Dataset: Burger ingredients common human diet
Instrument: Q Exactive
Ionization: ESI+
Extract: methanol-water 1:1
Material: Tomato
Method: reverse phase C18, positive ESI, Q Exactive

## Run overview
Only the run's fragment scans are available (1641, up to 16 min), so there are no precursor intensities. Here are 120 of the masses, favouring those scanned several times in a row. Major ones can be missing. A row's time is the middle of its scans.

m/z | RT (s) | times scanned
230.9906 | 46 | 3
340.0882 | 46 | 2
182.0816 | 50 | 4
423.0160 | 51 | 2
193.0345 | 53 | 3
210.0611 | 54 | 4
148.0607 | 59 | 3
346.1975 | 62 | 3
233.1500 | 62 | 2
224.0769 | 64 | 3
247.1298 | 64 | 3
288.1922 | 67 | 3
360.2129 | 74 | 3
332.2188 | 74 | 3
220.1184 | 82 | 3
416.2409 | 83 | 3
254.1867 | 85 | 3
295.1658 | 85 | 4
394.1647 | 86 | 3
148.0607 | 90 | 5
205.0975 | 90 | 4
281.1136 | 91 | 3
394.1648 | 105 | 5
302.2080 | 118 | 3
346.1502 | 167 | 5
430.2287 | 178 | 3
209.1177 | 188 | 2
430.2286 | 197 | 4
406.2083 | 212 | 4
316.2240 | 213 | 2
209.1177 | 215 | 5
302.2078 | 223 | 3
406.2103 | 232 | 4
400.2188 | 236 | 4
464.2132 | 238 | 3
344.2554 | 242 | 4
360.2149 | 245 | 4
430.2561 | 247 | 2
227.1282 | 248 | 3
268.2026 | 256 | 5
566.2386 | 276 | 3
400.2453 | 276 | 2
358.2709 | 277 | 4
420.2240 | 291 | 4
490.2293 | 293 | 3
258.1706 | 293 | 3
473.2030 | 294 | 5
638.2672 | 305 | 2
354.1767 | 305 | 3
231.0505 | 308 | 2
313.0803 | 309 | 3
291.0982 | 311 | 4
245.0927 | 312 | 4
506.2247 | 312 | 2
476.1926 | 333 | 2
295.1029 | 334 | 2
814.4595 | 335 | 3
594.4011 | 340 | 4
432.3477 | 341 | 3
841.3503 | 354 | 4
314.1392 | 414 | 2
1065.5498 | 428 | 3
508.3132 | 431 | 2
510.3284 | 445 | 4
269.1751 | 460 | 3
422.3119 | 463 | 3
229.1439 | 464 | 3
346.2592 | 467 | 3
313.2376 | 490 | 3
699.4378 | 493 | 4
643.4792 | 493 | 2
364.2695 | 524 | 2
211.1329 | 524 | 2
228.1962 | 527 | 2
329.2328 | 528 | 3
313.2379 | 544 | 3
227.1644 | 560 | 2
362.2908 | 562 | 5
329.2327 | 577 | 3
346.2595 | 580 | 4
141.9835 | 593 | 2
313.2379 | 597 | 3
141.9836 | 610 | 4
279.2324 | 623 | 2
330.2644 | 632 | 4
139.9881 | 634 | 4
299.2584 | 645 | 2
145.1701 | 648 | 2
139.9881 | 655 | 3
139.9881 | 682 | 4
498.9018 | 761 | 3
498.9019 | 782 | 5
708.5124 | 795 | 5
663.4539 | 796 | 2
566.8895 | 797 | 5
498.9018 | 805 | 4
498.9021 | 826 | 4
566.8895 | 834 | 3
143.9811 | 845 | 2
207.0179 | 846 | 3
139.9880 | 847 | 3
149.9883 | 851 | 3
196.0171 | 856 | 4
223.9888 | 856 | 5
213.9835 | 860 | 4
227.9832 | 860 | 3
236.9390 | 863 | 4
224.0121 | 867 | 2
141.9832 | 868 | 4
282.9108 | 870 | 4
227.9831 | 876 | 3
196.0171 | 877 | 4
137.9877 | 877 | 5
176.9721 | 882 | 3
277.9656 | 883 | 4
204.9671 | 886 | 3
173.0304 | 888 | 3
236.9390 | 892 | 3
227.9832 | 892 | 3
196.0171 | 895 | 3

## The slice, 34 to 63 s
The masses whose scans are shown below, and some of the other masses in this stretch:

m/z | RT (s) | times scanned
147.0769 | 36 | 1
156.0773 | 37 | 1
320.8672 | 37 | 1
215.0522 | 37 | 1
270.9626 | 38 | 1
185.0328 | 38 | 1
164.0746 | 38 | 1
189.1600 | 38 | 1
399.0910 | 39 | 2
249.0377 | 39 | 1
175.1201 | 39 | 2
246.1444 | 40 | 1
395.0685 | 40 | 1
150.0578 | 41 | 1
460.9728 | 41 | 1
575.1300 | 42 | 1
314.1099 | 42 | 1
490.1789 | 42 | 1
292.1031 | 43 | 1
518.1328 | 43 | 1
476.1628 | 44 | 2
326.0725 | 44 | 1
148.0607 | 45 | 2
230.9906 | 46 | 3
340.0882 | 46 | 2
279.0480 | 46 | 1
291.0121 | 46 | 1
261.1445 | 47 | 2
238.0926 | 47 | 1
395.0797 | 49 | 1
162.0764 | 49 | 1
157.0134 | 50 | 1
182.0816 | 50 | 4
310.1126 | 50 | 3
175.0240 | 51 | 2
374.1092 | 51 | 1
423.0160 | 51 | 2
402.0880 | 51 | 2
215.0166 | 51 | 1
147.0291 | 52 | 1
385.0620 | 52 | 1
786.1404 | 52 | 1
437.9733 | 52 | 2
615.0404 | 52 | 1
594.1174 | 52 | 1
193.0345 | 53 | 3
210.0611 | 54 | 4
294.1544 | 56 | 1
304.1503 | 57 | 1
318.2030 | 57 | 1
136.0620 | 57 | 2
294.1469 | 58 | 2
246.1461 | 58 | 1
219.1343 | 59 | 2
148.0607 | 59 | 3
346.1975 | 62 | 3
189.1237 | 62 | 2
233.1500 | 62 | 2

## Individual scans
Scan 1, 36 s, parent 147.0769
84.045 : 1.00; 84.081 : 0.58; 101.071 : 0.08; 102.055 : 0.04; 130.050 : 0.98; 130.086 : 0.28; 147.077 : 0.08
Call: Glutamine, C5H10N2O3, [M+H]+, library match (level 2). SMILES NC(=O)CCC(N)C(=O)O. Class: Carboxylic acids and derivatives.
Peak formulas, by exact mass:
- 147.077 = C5H11N2O3+ (precursor)
- 130.050 = C5H8NO3+ loss of NH3
- 102.055 = C4H8NO2+ loss of CH3NO
- 101.071 = C4H9N2O+ loss of CH2O2
- 84.045 = C4H6NO+ loss of CH5NO2

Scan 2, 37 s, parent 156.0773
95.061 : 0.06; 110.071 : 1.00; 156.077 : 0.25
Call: [M+H]+ of C6H9N3O2: histidine, NC(Cc1c[nH]cn1)C(=O)O. Likely class: Carboxylic acids and derivatives.
Possible structures for C6H9N3O2 [M+H]+ (probability):
- histidine, NC(Cc1c[nH]cn1)C(=O)O 91%
- other 9%
Peak formulas, by exact mass:
- 156.077 = C6H10N3O2+ (precursor)
- 110.071 = C5H8N3+ histidine immonium
- 95.061 = C5H7N2+ loss of CH3NO2

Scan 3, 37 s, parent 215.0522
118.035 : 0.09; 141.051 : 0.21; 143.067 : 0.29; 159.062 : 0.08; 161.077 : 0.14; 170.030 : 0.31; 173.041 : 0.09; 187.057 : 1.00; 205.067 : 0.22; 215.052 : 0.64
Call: Neutral losses: CO to 187.057, CH3NO to 170.030, C2H2O3 to 141.051.

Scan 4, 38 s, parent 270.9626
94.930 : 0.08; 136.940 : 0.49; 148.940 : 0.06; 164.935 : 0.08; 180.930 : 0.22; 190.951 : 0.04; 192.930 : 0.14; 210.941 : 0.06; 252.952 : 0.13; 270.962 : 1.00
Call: Neutral losses: H2O to 252.952, C2H4O2 to 210.941, C6H8O6 to 94.930.

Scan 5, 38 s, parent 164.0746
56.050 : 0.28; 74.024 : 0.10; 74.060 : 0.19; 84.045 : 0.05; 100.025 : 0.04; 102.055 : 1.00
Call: S-methylmethionine, C6H14NO2S, [M]+, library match (level 2). SMILES C[S+](C)CCC(N)C(=O)O.
Peak formulas, by exact mass:
- 102.055 = C4H8NO2+ (*CCC(N)C(=O)O)
- 84.045 = C4H6NO+
- 74.060 = C3H8NO+ loss of C3H6OS
- 74.024 = C2H4NO2+ loss of C4H10S
- 56.050 = C3H6N+

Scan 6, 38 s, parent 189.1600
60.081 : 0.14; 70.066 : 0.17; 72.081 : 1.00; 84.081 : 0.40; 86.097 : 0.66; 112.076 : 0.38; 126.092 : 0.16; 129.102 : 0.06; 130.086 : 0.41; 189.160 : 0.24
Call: Ion formula C9H21N2O2+; adduct and structure open.
Peak formulas, by exact mass:
- 189.160 = C9H21N2O2+ (precursor)
- 130.086 = C6H12NO2+ loss of C3H9N
- 129.102 = C6H13N2O+ loss of C3H8O
- 126.092 = C7H12NO+
- 112.076 = C6H10NO+
- 86.097 = C5H12N+
- 84.081 = C5H10N+
- 72.081 = C4H10N+
- 70.066 = C4H8N+
- 60.081 = C3H10N+

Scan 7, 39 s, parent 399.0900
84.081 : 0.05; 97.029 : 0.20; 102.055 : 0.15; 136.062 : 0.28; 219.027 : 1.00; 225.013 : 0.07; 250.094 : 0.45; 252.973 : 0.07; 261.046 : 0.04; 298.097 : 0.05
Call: Tentative formulas, best first: C13H15N6O9+ 0.44. Neutral losses: C6H12O6 to 219.027. By mass alone: 136.062 C5H6N5+, 102.055 C4H8NO2+, 97.029 C5H5O2+. Possible markers: 136.062 (protonated adenine).

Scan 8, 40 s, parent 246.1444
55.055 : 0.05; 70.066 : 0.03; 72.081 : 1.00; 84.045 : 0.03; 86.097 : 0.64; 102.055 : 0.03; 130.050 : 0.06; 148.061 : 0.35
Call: Likely formula C10H19N3O4 ([M+H]+, ion C10H20N3O4+). Likely class: Carboxylic acids and derivatives.
Peak formulas, by exact mass:
- 148.061 = C5H10NO4+ loss of C5H10N2
- 130.050 = C5H8NO3+
- 86.097 = C5H12N+
- 72.081 = C4H10N+
- 55.055 = C4H7+

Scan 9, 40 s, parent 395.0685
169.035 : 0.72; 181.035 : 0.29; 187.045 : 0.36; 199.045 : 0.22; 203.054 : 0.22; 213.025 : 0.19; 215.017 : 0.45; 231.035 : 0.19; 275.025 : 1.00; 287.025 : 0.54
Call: Tentative formulas, best first: C11H15N4O12+ 0.77. If right, neutral C11H14N4O12, [M+H]+. If C11H15N4O12+: fragments: 287.025 C7H11O12+, 213.025 C5H9O9+, 199.045 C5H11O8+, 187.045 C4H11O8+, 181.035 C5H9O7+, 169.035 C4H9O7+.

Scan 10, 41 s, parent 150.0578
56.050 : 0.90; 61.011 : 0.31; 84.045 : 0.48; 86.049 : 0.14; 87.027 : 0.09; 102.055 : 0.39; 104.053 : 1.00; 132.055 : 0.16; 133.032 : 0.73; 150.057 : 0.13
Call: Ion formula C5H12NO2S+; adduct and structure open. Likely class: Carboxylic acids and derivatives.
Peak formulas, by exact mass:
- 150.057 = C5H12NO2S+ (precursor)
- 133.032 = C5H9O2S+ loss of NH3
- 104.053 = C4H10NS+ loss of CH2O2
- 102.055 = C4H8NO2+ loss of CH4S
- 87.027 = C4H7S+ loss of CH5NO2
- 84.045 = C4H6NO+
- 61.011 = C2H5S+ loss of C3H7NO2
- 56.050 = C3H6N+ loss of C2H6O2S

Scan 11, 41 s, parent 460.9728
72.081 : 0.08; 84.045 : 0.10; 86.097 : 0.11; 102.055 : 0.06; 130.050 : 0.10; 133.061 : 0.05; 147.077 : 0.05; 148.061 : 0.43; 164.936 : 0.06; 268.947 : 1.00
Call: By mass alone: 148.061 C5H10NO4+, 147.077 C5H11N2O3+, 130.050 C5H8NO3+, 102.055 C4H8NO2+, 86.097 C5H12N+, 84.045 C4H6NO+, 72.081 C4H10N+.

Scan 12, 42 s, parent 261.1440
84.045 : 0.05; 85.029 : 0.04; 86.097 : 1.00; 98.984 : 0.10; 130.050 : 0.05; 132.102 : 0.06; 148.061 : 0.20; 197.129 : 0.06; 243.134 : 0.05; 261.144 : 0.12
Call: Tentative: Leu-Glu (C11H20N2O5, [M+H]+), CC(C)CC(N)C(=O)NC(CCC(=O)O)C(=O)O, or a close isomer. Alternative with the same formula: Isoleucylglutamate (CCC(C)C(N)C(=O)NC(CCC(=O)O)C(=O)O).
Peak formulas, by exact mass:
- 261.144 = C11H21N2O5+ (precursor)
- 243.134 = C11H19N2O4+ loss of H2O
- 148.061 = C5H10NO4+
- 130.050 = C5H8NO3+
- 86.097 = C5H12N+
- 85.029 = C4H5O2+
- 84.045 = C4H6NO+

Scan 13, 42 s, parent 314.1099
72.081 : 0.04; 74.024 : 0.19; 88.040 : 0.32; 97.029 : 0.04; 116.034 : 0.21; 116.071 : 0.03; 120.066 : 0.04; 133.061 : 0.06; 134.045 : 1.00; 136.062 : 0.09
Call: By mass alone: 136.062 C5H6N5+, 116.034 C4H6NO3+, 88.040 C3H6NO2+, 74.024 C2H4NO2+.

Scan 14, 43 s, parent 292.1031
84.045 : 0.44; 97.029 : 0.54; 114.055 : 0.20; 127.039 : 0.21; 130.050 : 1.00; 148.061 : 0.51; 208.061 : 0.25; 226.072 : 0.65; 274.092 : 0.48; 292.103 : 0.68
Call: Ion formula C11H18NO8+; adduct and structure open. Likely class: Carboxylic acids and derivatives.
Peak formulas, by exact mass:
- 292.103 = C11H18NO8+ (precursor)
- 274.092 = C11H16NO7+ loss of H2O
- 226.072 = C10H12NO5+
- 208.061 = C10H10NO4+
- 148.061 = C5H10NO4+
- 130.050 = C5H8NO3+
- 127.039 = C6H7O3+
- 114.055 = C5H8NO2+
- 97.029 = C5H5O2+
- 84.045 = C4H6NO+

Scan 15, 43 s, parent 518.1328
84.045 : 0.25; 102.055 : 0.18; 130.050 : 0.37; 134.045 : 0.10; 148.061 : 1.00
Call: Tentative formulas, best first: C21H28NO12S+ 0.23; C28H21N3NaO6+ 0.08. By mass alone: 148.061 C5H10NO4+, 130.050 C5H8NO3+, 102.055 C4H8NO2+, 84.045 C4H6NO+. Possible markers: 84.045 (glutamate or glutamine fragment).

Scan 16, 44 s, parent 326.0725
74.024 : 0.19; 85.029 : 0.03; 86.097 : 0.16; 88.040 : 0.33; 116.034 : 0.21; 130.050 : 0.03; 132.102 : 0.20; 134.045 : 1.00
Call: Ion formula probably C10H16NO11+. Likely class: Carboxylic acids and derivatives.
Peak formulas, by exact mass:
- 134.045 = C4H8NO4+
- 132.102 = C6H14NO2+
- 116.034 = C4H6NO3+
- 88.040 = C3H6NO2+
- 86.097 = C5H12N+
- 74.024 = C2H4NO2+

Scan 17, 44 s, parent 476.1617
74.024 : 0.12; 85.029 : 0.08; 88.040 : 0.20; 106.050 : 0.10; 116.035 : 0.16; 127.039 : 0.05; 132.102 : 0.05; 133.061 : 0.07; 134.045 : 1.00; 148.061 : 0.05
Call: By mass alone: 132.102 C6H14NO2+, 116.035 C4H6NO3+, 106.050 C3H8NO3+, 88.040 C3H6NO2+, 85.029 C4H5O2+, 74.024 C2H4NO2+.

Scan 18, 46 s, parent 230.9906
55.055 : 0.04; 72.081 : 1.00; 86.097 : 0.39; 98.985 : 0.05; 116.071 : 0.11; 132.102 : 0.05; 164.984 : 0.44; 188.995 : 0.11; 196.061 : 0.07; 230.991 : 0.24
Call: Unknown.

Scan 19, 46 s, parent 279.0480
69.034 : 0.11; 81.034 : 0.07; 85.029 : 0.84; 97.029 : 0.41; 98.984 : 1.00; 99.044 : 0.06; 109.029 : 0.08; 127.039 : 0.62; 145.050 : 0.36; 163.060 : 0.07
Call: Tentatively O=P(O)(O)OC(O)C(O)C(O)C(O)C(O)CO (C6H15O10P, [M+H]+). Likely class: Organic phosphoric acids and derivatives.
Possible structures for C6H15O10P [M+H]+ (probability):
- O=P(O)(O)OC(O)C(O)C(O)C(O)C(O)CO 53%
- other 47%
Peak formulas, by exact mass:
- 145.050 = C6H9O4+
- 127.039 = C6H7O3+
- 109.029 = C6H5O2+
- 99.044 = C5H7O2+
- 98.984 = H4O4P+
- 97.029 = C5H5O2+
- 85.029 = C4H5O2+
- 81.034 = C5H5O+
- 69.034 = C4H5O+

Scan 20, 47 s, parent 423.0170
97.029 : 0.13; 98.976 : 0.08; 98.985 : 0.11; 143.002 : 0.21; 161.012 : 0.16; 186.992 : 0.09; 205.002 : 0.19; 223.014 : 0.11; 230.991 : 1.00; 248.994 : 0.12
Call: Likely formula C12H16O14 ([M+K]+, ion C12H16KO14+). This ion alone may not settle the call.
Peak formulas, by exact mass:
- 230.991 = C6H8KO7+
- 98.985 = C2H4KO2+
- 97.029 = C5H5O2+

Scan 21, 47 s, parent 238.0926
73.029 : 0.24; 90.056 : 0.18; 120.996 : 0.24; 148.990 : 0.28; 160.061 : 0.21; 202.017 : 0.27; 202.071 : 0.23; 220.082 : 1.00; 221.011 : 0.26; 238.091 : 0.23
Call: Likely formula C8H15NO7 ([M+H]+, ion C8H16NO7+).
Peak formulas, by exact mass:
- 238.091 = C8H16NO7+ (precursor)
- 220.082 = C8H14NO6+ loss of H2O
- 202.071 = C8H12NO5+ loss of 2 H2O
- 160.061 = C6H10NO4+ loss of C2H6O3
- 90.056 = C3H8NO2+
- 73.029 = C3H5O2+

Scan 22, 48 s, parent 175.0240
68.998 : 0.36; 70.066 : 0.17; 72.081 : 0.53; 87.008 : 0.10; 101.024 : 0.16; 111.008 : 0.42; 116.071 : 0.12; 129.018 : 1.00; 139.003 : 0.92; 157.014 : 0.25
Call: Neutral losses: H2O to 157.014, 2 H2O to 139.003, CH2O2 to 129.018, CH2O2 + H2O to 111.008. By mass alone: 157.014 C6H5O5+, 129.018 C5H5O4+, 111.008 C5H3O3+, 101.024 C4H5O3+, 87.008 C3H3O3+.

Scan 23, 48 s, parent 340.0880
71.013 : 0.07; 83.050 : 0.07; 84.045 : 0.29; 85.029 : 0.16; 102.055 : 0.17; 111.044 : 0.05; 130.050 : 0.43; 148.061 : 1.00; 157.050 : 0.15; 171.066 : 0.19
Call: Formula only (level 4): ion C11H18NO11+; adduct uncertain.
Peak formulas, by exact mass:
- 171.066 = C8H11O4+
- 157.050 = C7H9O4+
- 148.061 = C5H10NO4+
- 130.050 = C5H8NO3+
- 111.044 = C6H7O2+
- 102.055 = C4H8NO2+
- 85.029 = C4H5O2+
- 84.045 = C4H6NO+
- 83.050 = C5H7O+
- 71.013 = C3H3O2+

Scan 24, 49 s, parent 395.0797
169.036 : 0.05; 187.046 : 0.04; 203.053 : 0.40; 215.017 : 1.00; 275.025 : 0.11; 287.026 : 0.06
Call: Neutral losses: C6H12O6 to 215.017.

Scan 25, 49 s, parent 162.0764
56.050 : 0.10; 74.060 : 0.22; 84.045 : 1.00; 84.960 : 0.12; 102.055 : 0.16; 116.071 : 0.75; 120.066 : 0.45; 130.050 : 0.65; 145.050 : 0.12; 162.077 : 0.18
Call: Likely Glutamic acid gamma methyl ester, COC(=O)CCC(N)C(=O)O (C6H11NO4, [M+H]+). Likely class: Carboxylic acids and derivatives.
Possible structures for C6H11NO4 [M+H]+ (probability):
- Glutamic acid gamma methyl ester, COC(=O)CCC(N)C(=O)O 83%
- other 17%
Peak formulas, by exact mass:
- 162.077 = C6H12NO4+ (precursor)
- 145.050 = C6H9O4+ loss of NH3
- 130.050 = C5H8NO3+ loss of CH4O
- 120.066 = C4H10NO3+ loss of C2H2O
- 116.071 = C5H10NO2+ loss of CH2O2
- 102.055 = C4H8NO2+ (*CCC(N)C(=O)O)
- 84.045 = C4H6NO+ loss of C2H6O3
- 74.060 = C3H8NO+ loss of C3H4O3
- 56.050 = C3H6N+

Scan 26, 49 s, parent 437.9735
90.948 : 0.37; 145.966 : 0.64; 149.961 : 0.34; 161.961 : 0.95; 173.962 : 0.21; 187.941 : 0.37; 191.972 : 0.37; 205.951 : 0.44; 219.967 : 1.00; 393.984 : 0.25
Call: Reads as inorganic or metal-containing ion.

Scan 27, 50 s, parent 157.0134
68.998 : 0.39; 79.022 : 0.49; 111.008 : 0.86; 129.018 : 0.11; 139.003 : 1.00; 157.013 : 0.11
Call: Ion formula C6H5O5+; adduct and structure open. Possibly formed in the source.
Peak formulas, by exact mass:
- 157.013 = C6H5O5+ (precursor)
- 129.018 = C5H5O4+ loss of CO
- 111.008 = C5H3O3+ loss of CH2O2
- 68.998 = C3HO2+ loss of C3H4O3

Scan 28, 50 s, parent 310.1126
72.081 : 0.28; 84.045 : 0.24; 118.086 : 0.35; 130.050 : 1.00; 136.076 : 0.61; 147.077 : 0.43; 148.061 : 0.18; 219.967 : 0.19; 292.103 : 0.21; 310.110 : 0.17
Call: Neutral losses: H2O to 292.103, C6H12O6 to 130.050. By mass alone: 148.061 C5H10NO4+, 147.077 C5H11N2O3+, 136.076 C8H10NO+, 130.050 C5H8NO3+, 118.086 C5H12NO2+, 84.045 C4H6NO+, 72.081 C4H10N+. Possible markers: 136.076 (tyrosine immonium), 84.045 (glutamate or glutamine fragment).

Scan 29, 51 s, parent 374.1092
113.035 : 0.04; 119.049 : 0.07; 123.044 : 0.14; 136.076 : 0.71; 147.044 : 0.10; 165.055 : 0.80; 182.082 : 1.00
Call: Level 4: C15H20NO10+.
Peak formulas, by exact mass:
- 182.082 = C9H12NO3+
- 165.055 = C9H9O3+
- 147.044 = C9H7O2+
- 123.044 = C7H7O2+
- 119.049 = C8H7O+

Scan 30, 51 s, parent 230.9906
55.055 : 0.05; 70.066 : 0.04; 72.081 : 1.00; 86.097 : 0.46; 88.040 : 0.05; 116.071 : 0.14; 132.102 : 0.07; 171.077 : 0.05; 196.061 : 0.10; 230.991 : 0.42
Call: Not annotated.

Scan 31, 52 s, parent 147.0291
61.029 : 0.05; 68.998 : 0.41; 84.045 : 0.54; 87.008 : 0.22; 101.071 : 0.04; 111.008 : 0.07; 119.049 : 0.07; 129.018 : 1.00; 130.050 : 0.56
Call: Ion formula C5H7O5+; adduct and structure open. Possibly formed in the source.
Peak formulas, by exact mass:
- 129.018 = C5H5O4+ loss of H2O
- 111.008 = C5H3O3+ loss of 2 H2O
- 87.008 = C3H3O3+ loss of C2H4O2
- 68.998 = C3HO2+ loss of C2H6O3
- 61.029 = C2H5O2+ loss of C3H2O3

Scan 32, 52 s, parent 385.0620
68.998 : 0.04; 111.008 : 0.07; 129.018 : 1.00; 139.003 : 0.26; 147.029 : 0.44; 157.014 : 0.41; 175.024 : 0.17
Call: Ion formula C12H17O14+; adduct and structure open.
Peak formulas, by exact mass:
- 175.024 = C6H7O6+
- 157.014 = C6H5O5+
- 147.029 = C5H7O5+
- 129.018 = C5H5O4+
- 111.008 = C5H3O3+

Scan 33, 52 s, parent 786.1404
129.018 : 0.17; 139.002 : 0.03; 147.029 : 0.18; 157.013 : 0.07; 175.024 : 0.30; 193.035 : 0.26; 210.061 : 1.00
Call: By mass alone: 157.013 C6H5O5+, 147.029 C5H7O5+, 129.018 C5H5O4+.

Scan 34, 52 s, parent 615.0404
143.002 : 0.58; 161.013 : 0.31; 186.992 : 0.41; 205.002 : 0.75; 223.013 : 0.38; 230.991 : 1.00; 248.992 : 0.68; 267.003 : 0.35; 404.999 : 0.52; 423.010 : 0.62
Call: No annotation.

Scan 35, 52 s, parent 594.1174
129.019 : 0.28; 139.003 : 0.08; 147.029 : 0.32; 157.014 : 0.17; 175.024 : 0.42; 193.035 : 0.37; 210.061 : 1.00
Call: Tentative formulas, best first: C18H28NO21+ 0.21; C29H25NO11P+ 0.12. By mass alone: 157.014 C6H5O5+, 147.029 C5H7O5+, 129.019 C5H5O4+.

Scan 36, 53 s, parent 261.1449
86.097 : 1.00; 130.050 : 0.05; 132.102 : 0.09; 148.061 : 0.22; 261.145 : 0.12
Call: [M+H]+ of C11H20N2O5; probably Leu-Glu, CC(C)CC(N)C(=O)NC(CCC(=O)O)C(=O)O or a near isomer. Likely class: Carboxylic acids and derivatives.
Peak formulas, by exact mass:
- 261.145 = C11H21N2O5+ (precursor)
- 148.061 = C5H10NO4+
- 132.102 = C6H14NO2+
- 130.050 = C5H8NO3+
- 86.097 = C5H12N+

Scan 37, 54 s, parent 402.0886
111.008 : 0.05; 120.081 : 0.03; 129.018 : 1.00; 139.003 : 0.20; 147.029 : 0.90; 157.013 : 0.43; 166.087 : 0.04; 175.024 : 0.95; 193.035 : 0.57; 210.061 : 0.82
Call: Elutes with scan 20, and the two masses fit one molecule, C12H16O14, as [M+K]+ there and [M+NH4]+ here. So this ion is probably C12H20NO14+.
Peak formulas, by exact mass:
- 210.061 = C6H12NO7+
- 193.035 = C6H9O7+
- 175.024 = C6H7O6+
- 166.087 = C9H12NO2+
- 157.013 = C6H5O5+
- 147.029 = C5H7O5+
- 129.018 = C5H5O4+
- 111.008 = C5H3O3+

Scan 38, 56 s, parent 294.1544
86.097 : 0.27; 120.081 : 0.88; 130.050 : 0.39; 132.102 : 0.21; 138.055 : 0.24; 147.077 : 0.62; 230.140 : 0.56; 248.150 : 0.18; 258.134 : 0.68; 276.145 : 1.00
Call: Likely formula C12H23NO7 ([M+H]+, ion C12H24NO7+). Likely class: Carboxylic acids and derivatives.
Possible structures for C12H23NO7 [M+H]+ (probability):
- CC(C)CC(NC(C=O)C(O)C(O)C(O)CO)C(=O)O 7%
- CC(C)CC(NCC(=O)C(O)C(O)C(O)CO)C(=O)O 6%
- other 87%
Peak formulas, by exact mass:
- 276.145 = C12H22NO6+ loss of H2O
- 258.134 = C12H20NO5+ loss of 2 H2O
- 248.150 = C11H22NO5+ loss of CH2O2
- 230.140 = C11H20NO4+ loss of CH2O2 + H2O
- 138.055 = C7H8NO2+
- 132.102 = C6H14NO2+
- 130.050 = C5H8NO3+
- 120.081 = C8H10N+
- 86.097 = C5H12N+

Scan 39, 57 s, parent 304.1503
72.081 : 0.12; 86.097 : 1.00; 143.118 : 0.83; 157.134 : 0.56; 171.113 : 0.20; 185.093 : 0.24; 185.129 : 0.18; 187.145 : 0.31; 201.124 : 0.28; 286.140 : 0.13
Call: Likely formula C12H21N3O6 ([M+H]+, ion C12H22N3O6+).
Peak formulas, by exact mass:
- 286.140 = C12H20N3O5+ loss of H2O
- 201.124 = C9H17N2O3+
- 187.145 = C9H19N2O2+
- 185.129 = C9H17N2O2+
- 185.093 = C8H13N2O3+
- 171.113 = C8H15N2O2+
- 157.134 = C8H17N2O+
- 143.118 = C7H15N2O+
- 86.097 = C5H12N+
- 72.081 = C4H10N+

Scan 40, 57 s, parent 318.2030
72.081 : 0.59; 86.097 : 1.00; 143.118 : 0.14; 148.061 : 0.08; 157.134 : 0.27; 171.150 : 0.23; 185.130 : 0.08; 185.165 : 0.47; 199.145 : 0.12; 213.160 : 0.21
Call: Likely formula C14H27N3O5 ([M+H]+, ion C14H28N3O5+). Likely class: Polypeptides.
Peak formulas, by exact mass:
- 213.160 = C11H21N2O2+
- 199.145 = C10H19N2O2+
- 185.165 = C10H21N2O+
- 185.130 = C9H17N2O2+
- 171.150 = C9H19N2O+
- 157.134 = C8H17N2O+
- 148.061 = C5H10NO4+
- 143.118 = C7H15N2O+
- 86.097 = C5H12N+
- 72.081 = C4H10N+

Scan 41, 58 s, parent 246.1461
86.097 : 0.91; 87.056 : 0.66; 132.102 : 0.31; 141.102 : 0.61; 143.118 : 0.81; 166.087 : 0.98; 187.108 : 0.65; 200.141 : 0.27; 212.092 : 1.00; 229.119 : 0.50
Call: Likely formula C10H19N3O4 ([M+H]+, ion C10H20N3O4+). Likely class: Carboxylic acids and derivatives.
Peak formulas, by exact mass:
- 229.119 = C10H17N2O4+ loss of NH3
- 200.141 = C9H18N3O2+ loss of CH2O2
- 187.108 = C8H15N2O3+ loss of C2H5NO
- 166.087 = C9H12NO2+
- 143.118 = C7H15N2O+
- 141.102 = C7H13N2O+
- 132.102 = C6H14NO2+
- 87.056 = C3H7N2O+
- 86.097 = C5H12N+

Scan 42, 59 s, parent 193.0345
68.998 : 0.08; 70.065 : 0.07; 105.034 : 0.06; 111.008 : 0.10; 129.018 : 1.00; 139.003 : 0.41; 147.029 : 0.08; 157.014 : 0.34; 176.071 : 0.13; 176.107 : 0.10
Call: Tentative: Citric acid (C6H8O7, [M+H]+), O=C(O)CC(O)(CC(=O)O)C(=O)O, or a close isomer.
Peak formulas, by exact mass:
- 157.014 = C6H5O5+ loss of 2 H2O
- 147.029 = C5H7O5+ loss of CH2O2
- 129.018 = C5H5O4+ loss of CH2O2 + H2O
- 111.008 = C5H3O3+
- 68.998 = C3HO2+

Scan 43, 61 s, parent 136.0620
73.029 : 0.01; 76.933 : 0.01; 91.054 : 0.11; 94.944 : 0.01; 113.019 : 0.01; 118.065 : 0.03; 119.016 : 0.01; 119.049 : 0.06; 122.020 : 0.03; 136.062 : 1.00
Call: Ion formula C5H6N5+; adduct and structure open.

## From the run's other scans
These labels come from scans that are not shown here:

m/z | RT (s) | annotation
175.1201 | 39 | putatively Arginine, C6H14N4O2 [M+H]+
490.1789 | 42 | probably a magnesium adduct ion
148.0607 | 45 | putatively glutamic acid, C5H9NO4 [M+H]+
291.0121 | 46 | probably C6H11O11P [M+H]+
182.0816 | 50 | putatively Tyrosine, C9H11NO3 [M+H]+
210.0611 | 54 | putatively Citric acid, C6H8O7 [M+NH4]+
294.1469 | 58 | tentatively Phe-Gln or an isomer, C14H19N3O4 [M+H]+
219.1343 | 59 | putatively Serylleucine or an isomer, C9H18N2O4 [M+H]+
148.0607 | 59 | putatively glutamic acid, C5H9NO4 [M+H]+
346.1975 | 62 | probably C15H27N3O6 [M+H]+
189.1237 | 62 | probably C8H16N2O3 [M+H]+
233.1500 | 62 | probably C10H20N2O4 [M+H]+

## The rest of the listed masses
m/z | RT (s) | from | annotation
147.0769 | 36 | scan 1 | putatively Glutamine, C5H10N2O3 [M+H]+
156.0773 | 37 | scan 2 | histidine, C6H9N3O2 [M+H]+
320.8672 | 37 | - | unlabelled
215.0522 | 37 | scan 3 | unlabelled
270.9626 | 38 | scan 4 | unlabelled
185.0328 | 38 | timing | probably [M+K]+ of the molecule that gives 147.0769 (putatively Glutamine)
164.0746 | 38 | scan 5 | putatively S-methylmethionine, C6H14NO2S [M]+
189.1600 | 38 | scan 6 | C9H21N2O2+
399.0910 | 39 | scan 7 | unlabelled
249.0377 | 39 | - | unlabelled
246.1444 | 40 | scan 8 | probably C10H19N3O4 [M+H]+
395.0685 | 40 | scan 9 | unlabelled
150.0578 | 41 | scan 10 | C5H12NO2S+
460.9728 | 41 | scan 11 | unlabelled
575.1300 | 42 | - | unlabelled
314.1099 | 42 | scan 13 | unlabelled
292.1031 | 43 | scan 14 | C11H18NO8+
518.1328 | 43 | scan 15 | unlabelled
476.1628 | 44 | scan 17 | unlabelled
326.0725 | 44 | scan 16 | tentatively C10H16NO11+
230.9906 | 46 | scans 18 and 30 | unlabelled
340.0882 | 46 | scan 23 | C11H18NO11+
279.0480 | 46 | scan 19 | tentatively O=P(O)(O)OC(O)C(O)C(O)C(O)C(O)CO, C6H15O10P [M+H]+
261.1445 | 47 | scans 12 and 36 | likely Leu-Glu or an isomer, C11H20N2O5 [M+H]+
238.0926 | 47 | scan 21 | probably C8H15NO7 [M+H]+
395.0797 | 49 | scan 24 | unlabelled
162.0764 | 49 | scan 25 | likely Glutamic acid gamma methyl ester, C6H11NO4 [M+H]+
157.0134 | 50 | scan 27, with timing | probably [M+H-2H2O]+ of the molecule that gives 210.0611 (putatively Citric acid)
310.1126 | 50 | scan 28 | unlabelled
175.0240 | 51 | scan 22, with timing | probably [M+H-H2O]+ of the molecule that gives 210.0611 (putatively Citric acid)
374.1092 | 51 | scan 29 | C15H20NO10+
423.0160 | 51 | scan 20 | probably C12H16O14 [M+K]+
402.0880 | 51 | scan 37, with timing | probably [2M+NH4]+ of the molecule that gives 210.0611 (putatively Citric acid)
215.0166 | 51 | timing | probably [M+Na]+ of the molecule that gives 210.0611 (putatively Citric acid)
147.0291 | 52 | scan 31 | C5H7O5+
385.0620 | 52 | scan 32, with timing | probably [2M+H]+ of the molecule that gives 210.0611 (putatively Citric acid)
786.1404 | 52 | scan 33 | unlabelled
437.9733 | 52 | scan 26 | probably an inorganic or metal-containing ion
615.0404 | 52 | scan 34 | unlabelled
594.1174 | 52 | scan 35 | unlabelled
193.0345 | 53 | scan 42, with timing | probably [M+H]+ of the molecule that gives 210.0611 (putatively Citric acid)
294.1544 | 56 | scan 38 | probably C12H23NO7 [M+H]+
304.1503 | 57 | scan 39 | probably C12H21N3O6 [M+H]+
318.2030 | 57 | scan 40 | probably C14H27N3O5 [M+H]+
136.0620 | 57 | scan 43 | probably C5H6N5+
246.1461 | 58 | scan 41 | probably C10H19N3O4 [M+H]+

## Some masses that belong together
- At 36 s, 2 masses probably come from one molecule, putatively Glutamine (C5H10N2O3): 147.0769 [M+H]+ and 185.0328 [M+K]+.
- At 54 s, 7 masses probably come from one molecule, putatively Citric acid (C6H8O7): 210.0611 [M+NH4]+, 193.0345 [M+H]+, 215.0166 [M+Na]+, 175.0240 [M+H-H2O]+, 157.0134 [M+H-2H2O]+, 385.0620 [2M+H]+ and 402.0880 [2M+NH4]+.